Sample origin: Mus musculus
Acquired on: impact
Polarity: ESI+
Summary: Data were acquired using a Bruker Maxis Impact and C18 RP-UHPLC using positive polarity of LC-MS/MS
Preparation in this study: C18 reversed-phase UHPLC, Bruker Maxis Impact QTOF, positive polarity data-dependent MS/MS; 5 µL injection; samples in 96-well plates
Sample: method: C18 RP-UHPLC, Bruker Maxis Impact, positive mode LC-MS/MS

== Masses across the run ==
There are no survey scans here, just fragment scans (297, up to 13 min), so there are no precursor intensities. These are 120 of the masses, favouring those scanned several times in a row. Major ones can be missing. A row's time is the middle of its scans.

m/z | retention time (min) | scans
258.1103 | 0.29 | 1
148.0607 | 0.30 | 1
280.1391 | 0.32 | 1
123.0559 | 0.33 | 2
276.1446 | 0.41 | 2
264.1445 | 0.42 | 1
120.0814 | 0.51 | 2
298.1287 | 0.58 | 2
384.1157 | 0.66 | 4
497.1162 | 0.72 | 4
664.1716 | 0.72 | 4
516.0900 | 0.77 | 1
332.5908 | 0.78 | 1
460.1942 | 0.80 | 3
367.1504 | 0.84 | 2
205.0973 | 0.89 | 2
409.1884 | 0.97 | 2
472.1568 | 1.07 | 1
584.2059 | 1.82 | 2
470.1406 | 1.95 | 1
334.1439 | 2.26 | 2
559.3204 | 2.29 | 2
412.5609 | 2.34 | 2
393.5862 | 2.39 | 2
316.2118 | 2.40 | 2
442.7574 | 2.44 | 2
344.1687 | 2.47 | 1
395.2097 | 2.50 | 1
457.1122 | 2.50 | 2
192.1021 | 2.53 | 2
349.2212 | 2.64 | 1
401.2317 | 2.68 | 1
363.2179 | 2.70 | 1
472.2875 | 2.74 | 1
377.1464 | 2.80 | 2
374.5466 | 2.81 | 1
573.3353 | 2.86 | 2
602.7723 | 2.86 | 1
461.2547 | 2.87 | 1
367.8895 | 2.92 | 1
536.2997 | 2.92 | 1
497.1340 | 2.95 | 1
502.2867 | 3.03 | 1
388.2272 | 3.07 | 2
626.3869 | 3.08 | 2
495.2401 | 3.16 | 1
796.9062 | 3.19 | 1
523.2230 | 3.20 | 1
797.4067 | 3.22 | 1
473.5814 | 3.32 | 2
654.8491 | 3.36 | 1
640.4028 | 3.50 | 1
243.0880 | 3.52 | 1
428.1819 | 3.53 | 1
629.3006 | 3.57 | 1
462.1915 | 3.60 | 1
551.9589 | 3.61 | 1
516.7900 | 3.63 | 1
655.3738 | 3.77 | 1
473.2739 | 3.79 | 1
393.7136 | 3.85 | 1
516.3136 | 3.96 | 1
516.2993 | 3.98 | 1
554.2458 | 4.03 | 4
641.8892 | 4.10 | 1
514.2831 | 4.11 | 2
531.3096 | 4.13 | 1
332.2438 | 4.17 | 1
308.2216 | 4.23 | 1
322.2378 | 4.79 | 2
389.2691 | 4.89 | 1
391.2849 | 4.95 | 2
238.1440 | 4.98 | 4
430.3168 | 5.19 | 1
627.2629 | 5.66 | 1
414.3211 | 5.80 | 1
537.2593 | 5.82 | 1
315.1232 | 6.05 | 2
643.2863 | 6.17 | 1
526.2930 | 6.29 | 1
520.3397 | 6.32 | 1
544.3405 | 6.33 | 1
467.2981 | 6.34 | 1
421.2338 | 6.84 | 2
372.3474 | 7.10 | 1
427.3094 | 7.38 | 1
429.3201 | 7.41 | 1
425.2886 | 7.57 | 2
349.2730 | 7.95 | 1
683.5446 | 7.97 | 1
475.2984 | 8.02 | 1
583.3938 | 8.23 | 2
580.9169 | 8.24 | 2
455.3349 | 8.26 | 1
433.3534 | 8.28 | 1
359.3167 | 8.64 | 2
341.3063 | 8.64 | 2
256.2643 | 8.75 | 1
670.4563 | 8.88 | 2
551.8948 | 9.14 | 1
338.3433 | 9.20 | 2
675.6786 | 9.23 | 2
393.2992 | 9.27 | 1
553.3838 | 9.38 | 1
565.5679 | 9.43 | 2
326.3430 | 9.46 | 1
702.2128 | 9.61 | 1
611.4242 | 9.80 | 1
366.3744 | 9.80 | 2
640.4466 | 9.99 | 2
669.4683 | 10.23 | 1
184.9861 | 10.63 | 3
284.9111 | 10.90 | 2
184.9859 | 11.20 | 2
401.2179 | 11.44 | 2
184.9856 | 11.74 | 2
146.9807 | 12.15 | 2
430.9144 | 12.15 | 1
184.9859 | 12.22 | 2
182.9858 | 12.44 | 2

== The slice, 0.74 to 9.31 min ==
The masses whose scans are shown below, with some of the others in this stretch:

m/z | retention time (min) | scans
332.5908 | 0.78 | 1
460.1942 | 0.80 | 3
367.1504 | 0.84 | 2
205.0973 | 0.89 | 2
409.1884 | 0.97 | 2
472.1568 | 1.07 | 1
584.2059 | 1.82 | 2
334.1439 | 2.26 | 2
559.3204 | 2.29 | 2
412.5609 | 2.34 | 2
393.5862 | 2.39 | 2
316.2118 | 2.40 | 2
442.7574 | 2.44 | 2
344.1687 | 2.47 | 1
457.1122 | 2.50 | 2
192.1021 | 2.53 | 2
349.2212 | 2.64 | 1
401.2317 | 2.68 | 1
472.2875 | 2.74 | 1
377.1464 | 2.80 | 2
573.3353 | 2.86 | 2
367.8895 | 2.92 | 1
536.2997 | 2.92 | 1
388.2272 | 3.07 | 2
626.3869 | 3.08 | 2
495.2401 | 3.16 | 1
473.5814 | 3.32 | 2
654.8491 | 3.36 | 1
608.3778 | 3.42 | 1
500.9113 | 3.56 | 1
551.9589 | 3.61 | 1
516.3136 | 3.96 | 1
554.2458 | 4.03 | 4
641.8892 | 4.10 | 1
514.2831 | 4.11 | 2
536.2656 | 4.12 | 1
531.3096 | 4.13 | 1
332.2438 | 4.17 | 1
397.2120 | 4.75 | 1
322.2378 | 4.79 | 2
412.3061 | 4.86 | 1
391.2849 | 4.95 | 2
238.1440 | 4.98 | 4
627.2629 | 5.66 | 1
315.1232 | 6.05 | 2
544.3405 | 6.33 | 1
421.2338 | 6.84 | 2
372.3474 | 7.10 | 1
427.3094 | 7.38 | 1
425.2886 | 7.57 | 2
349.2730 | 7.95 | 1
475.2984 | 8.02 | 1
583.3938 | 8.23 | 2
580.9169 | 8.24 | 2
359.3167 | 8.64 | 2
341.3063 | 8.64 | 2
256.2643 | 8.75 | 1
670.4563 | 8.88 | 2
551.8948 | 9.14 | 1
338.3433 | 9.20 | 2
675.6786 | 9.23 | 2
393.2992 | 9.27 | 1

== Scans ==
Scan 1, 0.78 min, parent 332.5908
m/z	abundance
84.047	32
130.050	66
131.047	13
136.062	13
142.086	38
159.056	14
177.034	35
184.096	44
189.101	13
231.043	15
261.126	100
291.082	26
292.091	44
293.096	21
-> Fragments with one fitting formula: 130.050 C5H8NO3+.

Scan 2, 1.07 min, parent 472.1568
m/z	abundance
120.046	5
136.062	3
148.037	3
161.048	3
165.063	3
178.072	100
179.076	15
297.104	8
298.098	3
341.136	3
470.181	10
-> Tentatively 10-Formyldihydrofolate, Nc1nc2c(c(=O)[nH]1)N=C(CN(C=O)c1ccc(C(=O)NC(CCC(=O)O)C(=O)O)cc1)CN2 (C20H21N7O7, [M+H]+).
Ranked candidates for C20H21N7O7 [M+H]+:
- 10-Formyldihydrofolate, Nc1nc2c(c(=O)[nH]1)N=C(CN(C=O)c1ccc(C(=O)NC(CCC(=O)O)C(=O)O)cc1)CN2: 0.57
- Nc1nc2c(c(=O)[nH]1)N=C(CNc1ccc(C(=O)NC(CCC(=O)OC=O)C(=O)O)cc1)CN2: 0.05
- other: 0.38

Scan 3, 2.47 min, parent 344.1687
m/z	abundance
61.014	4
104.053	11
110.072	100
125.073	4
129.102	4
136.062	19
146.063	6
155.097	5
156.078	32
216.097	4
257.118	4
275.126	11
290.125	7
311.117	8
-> Fragments with one fitting formula: 136.062 C5H6N5+. Possible markers: 136.062 (protonated adenine). Tentative formulas, best first: C14H27NNaO7+ 0.10.

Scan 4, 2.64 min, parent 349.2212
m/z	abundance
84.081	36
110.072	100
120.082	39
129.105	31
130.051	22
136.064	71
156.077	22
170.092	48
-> Fragments with one fitting formula: 170.092 C7H12N3O2+, 156.077 C6H10N3O2+, 130.051 C5H8NO3+, 110.072 C5H8N3+, 84.081 C5H10N+. Possible markers: 110.072 (histidine immonium), 84.081 (lysine or pipecolate immonium).

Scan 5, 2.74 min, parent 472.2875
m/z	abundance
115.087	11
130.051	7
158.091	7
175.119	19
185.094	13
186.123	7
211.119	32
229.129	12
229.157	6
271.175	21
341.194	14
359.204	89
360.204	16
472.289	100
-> Fragments with one fitting formula: 130.051 C5H8NO3+, 115.087 C5H11N2O+.

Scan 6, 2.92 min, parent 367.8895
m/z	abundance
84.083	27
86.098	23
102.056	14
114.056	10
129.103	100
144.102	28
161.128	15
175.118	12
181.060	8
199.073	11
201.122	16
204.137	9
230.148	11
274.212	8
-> Fragments with one fitting formula: 144.102 C7H14NO2+, 129.103 C6H13N2O+, 102.056 C4H8NO2+.

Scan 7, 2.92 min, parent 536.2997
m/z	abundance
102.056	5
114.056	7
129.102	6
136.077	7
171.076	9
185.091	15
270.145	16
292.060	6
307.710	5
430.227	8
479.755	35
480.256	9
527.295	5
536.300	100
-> Fragments with one fitting formula: 171.076 C7H11N2O3+, 114.056 C5H8NO2+.

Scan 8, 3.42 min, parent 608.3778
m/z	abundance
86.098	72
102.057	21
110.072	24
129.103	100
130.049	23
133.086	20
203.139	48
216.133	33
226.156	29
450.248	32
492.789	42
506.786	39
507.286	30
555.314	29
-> Fragments with one fitting formula: 133.086 C6H13O3+, 129.103 C6H13N2O+. Possible markers: 133.086 (polyethylene glycol unit).

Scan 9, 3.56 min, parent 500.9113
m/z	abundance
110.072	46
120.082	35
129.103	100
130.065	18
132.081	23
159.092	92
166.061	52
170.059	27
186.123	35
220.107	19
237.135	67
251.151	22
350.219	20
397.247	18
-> Fragments with one fitting formula: 166.061 C7H8N3O2+, 159.092 C10H11N2+, 132.081 C9H10N+, 130.065 C9H8N+, 129.103 C6H13N2O+. Possible markers: 159.092 (tryptophan immonium), 130.065 (indole methylene).

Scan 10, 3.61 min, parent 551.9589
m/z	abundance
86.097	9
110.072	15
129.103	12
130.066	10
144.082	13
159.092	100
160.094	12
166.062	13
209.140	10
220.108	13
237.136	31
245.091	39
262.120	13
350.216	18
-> Fragments with one fitting formula: 159.092 C10H11N2+, 130.066 C9H8N+, 129.103 C6H13N2O+, 86.097 C5H12N+. Possible markers: 159.092 (tryptophan immonium).

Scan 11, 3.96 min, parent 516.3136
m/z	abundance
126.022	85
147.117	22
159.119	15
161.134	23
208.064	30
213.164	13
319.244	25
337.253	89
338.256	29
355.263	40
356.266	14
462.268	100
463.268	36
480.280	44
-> Fragments with one fitting formula: 147.117 C11H15+.

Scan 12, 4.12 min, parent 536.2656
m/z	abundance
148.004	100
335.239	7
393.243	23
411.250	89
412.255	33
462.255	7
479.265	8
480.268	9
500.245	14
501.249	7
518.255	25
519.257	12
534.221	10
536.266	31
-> Tentatively CC(CCC(=O)NCCS(=O)(=O)O)C1CCC2C3C(O)CC4CC(O)CCC4(C)C3CC(=O)C12C or a related isomer (C26H43NO7S, [M+Na]+).
Assigned peaks:
- 393.243 C21H38NaO3S+
- 411.250 C24H36NaO4+
- 462.255 C22H40NO7S+
- 518.255 C26H41NNaO6S+
- 536.266 C26H43NNaO7S+ (precursor)

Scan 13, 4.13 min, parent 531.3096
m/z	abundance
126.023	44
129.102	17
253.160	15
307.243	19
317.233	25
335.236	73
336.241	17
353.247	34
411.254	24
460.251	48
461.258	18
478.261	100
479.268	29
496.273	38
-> Comes out with scan 12, and together they fit one molecule, C26H43NO7S, as [M+Na]+ there and [M+NH4]+ here. That would make the ion C26H47N2O7S+.
Assigned peaks:
- 126.023 C2H8NO3S+
- 129.102 C6H13N2O+
- 253.160 C18H21O+
- 317.233 C17H33O5+
- 411.254 C18H39N2O6S+
- 460.251 C26H38NO4S+
- 461.258 C23H41O7S+
- 496.273 C26H42NO6S+
Ranked candidates for C26H43NO7S [M+NH4]+:
- 7-oxo-taurodeoxycholate, CC(CCC(=O)NCCS(=O)(=O)O)C1CCC2C3C(=O)CC4CC(O)CCC4(C)C3CC(O)C12C: 0.39
- other: 0.61

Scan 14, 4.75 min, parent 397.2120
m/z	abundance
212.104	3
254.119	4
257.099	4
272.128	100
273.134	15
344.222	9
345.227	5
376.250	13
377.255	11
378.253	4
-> Tentative composition C23H29N2O4+. This scan alone may not settle the call.
Assigned peaks:
- 272.128 C16H18NO3+

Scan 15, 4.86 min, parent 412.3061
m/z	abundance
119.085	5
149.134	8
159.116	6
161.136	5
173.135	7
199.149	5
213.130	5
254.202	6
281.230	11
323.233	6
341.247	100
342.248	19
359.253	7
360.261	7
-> Tentative composition C23H42NO5+. Another ion of the same compound would help confirm this.
Assigned peaks:
- 199.149 C15H19+
- 341.247 C23H33O2+

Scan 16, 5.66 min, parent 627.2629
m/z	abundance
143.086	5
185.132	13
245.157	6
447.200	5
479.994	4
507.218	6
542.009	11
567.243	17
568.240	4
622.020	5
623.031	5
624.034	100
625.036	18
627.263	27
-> Losses from the precursor: C2H4O2 to 567.243. Fragments with one fitting formula: 143.086 C11H11+.

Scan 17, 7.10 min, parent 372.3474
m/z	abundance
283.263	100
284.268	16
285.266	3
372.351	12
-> Tentatively 2-hexadecanoyloxyethyl-(2-hydroxyethyl)-dimethylazanium, CCCCCCCCCCCCCCCC(=O)OCC[N+](C)(C)CCO or a related isomer (C22H46NO3, [M]+).
Assigned peaks:
- 283.263 C18H35O2+
- 372.351 C22H46NO3+ (precursor)

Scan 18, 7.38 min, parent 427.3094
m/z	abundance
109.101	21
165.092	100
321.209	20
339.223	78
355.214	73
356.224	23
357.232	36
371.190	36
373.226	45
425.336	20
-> Fragments with one fitting formula: 165.092 C10H13O2+, 109.101 C8H13+.

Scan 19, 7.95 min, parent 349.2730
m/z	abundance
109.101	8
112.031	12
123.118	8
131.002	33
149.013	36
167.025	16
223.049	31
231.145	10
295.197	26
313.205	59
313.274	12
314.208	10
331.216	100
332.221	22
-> Fragments with one fitting formula: 123.118 C9H15+, 109.101 C8H13+.

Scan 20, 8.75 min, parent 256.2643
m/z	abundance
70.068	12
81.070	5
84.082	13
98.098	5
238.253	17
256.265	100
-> Ion C16H34NO+, likely [M+H]+ of C16H33NO; structure open.
Assigned peaks:
- 81.070 C6H9+
- 84.082 C5H10N+
- 238.253 C16H32N+
- 256.265 C16H34NO+ (precursor)

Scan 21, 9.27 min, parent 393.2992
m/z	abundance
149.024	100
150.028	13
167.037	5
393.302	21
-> Ion C22H42NaO4+, likely [M+Na]+ of C22H42O4; structure open.

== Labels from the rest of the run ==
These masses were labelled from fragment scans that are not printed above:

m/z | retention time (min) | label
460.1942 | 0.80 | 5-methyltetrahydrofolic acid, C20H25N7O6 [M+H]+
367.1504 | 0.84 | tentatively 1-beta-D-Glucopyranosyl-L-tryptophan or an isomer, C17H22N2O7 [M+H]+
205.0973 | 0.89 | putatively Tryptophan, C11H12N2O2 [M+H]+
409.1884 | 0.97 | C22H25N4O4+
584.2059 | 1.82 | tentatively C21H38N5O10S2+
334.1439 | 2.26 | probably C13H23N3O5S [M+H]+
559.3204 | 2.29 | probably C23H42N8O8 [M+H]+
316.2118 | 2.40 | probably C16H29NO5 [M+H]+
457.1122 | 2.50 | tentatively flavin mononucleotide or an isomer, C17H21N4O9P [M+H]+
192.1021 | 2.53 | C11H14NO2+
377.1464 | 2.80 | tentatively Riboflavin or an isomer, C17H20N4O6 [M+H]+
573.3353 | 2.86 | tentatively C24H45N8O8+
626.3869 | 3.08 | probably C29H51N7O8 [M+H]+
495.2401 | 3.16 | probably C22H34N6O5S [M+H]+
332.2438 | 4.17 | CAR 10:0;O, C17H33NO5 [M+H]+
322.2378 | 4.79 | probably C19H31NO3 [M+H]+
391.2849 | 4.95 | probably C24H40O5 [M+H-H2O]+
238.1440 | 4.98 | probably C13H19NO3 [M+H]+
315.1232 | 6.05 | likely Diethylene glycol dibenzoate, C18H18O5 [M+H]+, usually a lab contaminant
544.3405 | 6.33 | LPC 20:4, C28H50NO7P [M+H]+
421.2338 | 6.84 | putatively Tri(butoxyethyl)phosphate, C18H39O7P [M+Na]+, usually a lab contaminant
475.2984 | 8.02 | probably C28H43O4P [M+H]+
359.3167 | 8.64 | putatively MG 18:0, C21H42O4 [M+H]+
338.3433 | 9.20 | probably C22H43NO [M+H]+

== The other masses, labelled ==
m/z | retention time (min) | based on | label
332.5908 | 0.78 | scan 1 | unassigned
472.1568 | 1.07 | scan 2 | tentatively 10-Formyldihydrofolate, C20H21N7O7 [M+H]+
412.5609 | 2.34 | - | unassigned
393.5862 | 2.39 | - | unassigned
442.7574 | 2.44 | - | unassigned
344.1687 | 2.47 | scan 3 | unassigned
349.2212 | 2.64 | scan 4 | unassigned
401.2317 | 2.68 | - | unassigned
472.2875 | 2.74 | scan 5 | unassigned
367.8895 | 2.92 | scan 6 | unassigned
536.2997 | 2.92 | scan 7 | unassigned
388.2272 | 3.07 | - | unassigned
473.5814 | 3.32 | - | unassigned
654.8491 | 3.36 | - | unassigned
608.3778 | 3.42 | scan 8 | unassigned
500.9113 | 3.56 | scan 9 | unassigned
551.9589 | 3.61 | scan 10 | unassigned
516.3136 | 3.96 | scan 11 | unassigned
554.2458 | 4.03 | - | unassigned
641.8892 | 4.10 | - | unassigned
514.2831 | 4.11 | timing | probably [M+H]+ of the molecule that gives 536.2656 (C26H43NO7S)
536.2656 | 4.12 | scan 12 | tentatively CC(CCC(=O)NCCS(=O)(=O)O)C1CCC2C3C(O)CC4CC(O)CCC4(C)C3CC(=O)C12C or an isomer, C26H43NO7S [M+Na]+
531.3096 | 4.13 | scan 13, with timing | probably [M+NH4]+ of the molecule that gives 536.2656 (C26H43NO7S)
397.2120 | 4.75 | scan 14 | tentatively C23H29N2O4+
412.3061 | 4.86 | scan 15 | tentatively C23H42NO5+
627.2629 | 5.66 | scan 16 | unassigned
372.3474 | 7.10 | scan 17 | tentatively 2-hexadecanoyloxyethyl-(2-hydroxyethyl)-dimethylazanium or an isomer, C22H46NO3 [M]+
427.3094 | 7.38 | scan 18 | unassigned
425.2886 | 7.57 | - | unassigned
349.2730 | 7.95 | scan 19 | unassigned
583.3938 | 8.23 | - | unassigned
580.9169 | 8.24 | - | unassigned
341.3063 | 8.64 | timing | probably [M+H-H2O]+ of the molecule that gives 359.3167 (putatively MG 18:0)
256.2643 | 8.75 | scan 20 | probably C16H33NO [M+H]+
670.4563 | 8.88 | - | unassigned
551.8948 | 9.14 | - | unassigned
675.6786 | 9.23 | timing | probably [2M+H]+ of the molecule that gives 338.3433 (C22H43NO)
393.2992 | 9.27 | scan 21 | probably C22H42O4 [M+Na]+

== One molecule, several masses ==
- At 4.12 min, 3 masses probably come from one molecule, tentatively CC(CCC(=O)NCCS(=O)(=O)O)C1CCC2C3C(O)CC4CC(O)CCC4(C)C3CC(=O)C12C or an isomer (C26H43NO7S): 536.2656 [M+Na]+, 514.2831 [M+H]+ and 531.3096 [M+NH4]+.
- At 8.64 min, 2 masses probably come from one molecule, putatively MG 18:0 (C21H42O4): 359.3167 [M+H]+ and 341.3063 [M+H-H2O]+.
- At 9.20 min, 2 masses probably come from one molecule, C22H43NO: 338.3433 [M+H]+ and 675.6786 [2M+H]+.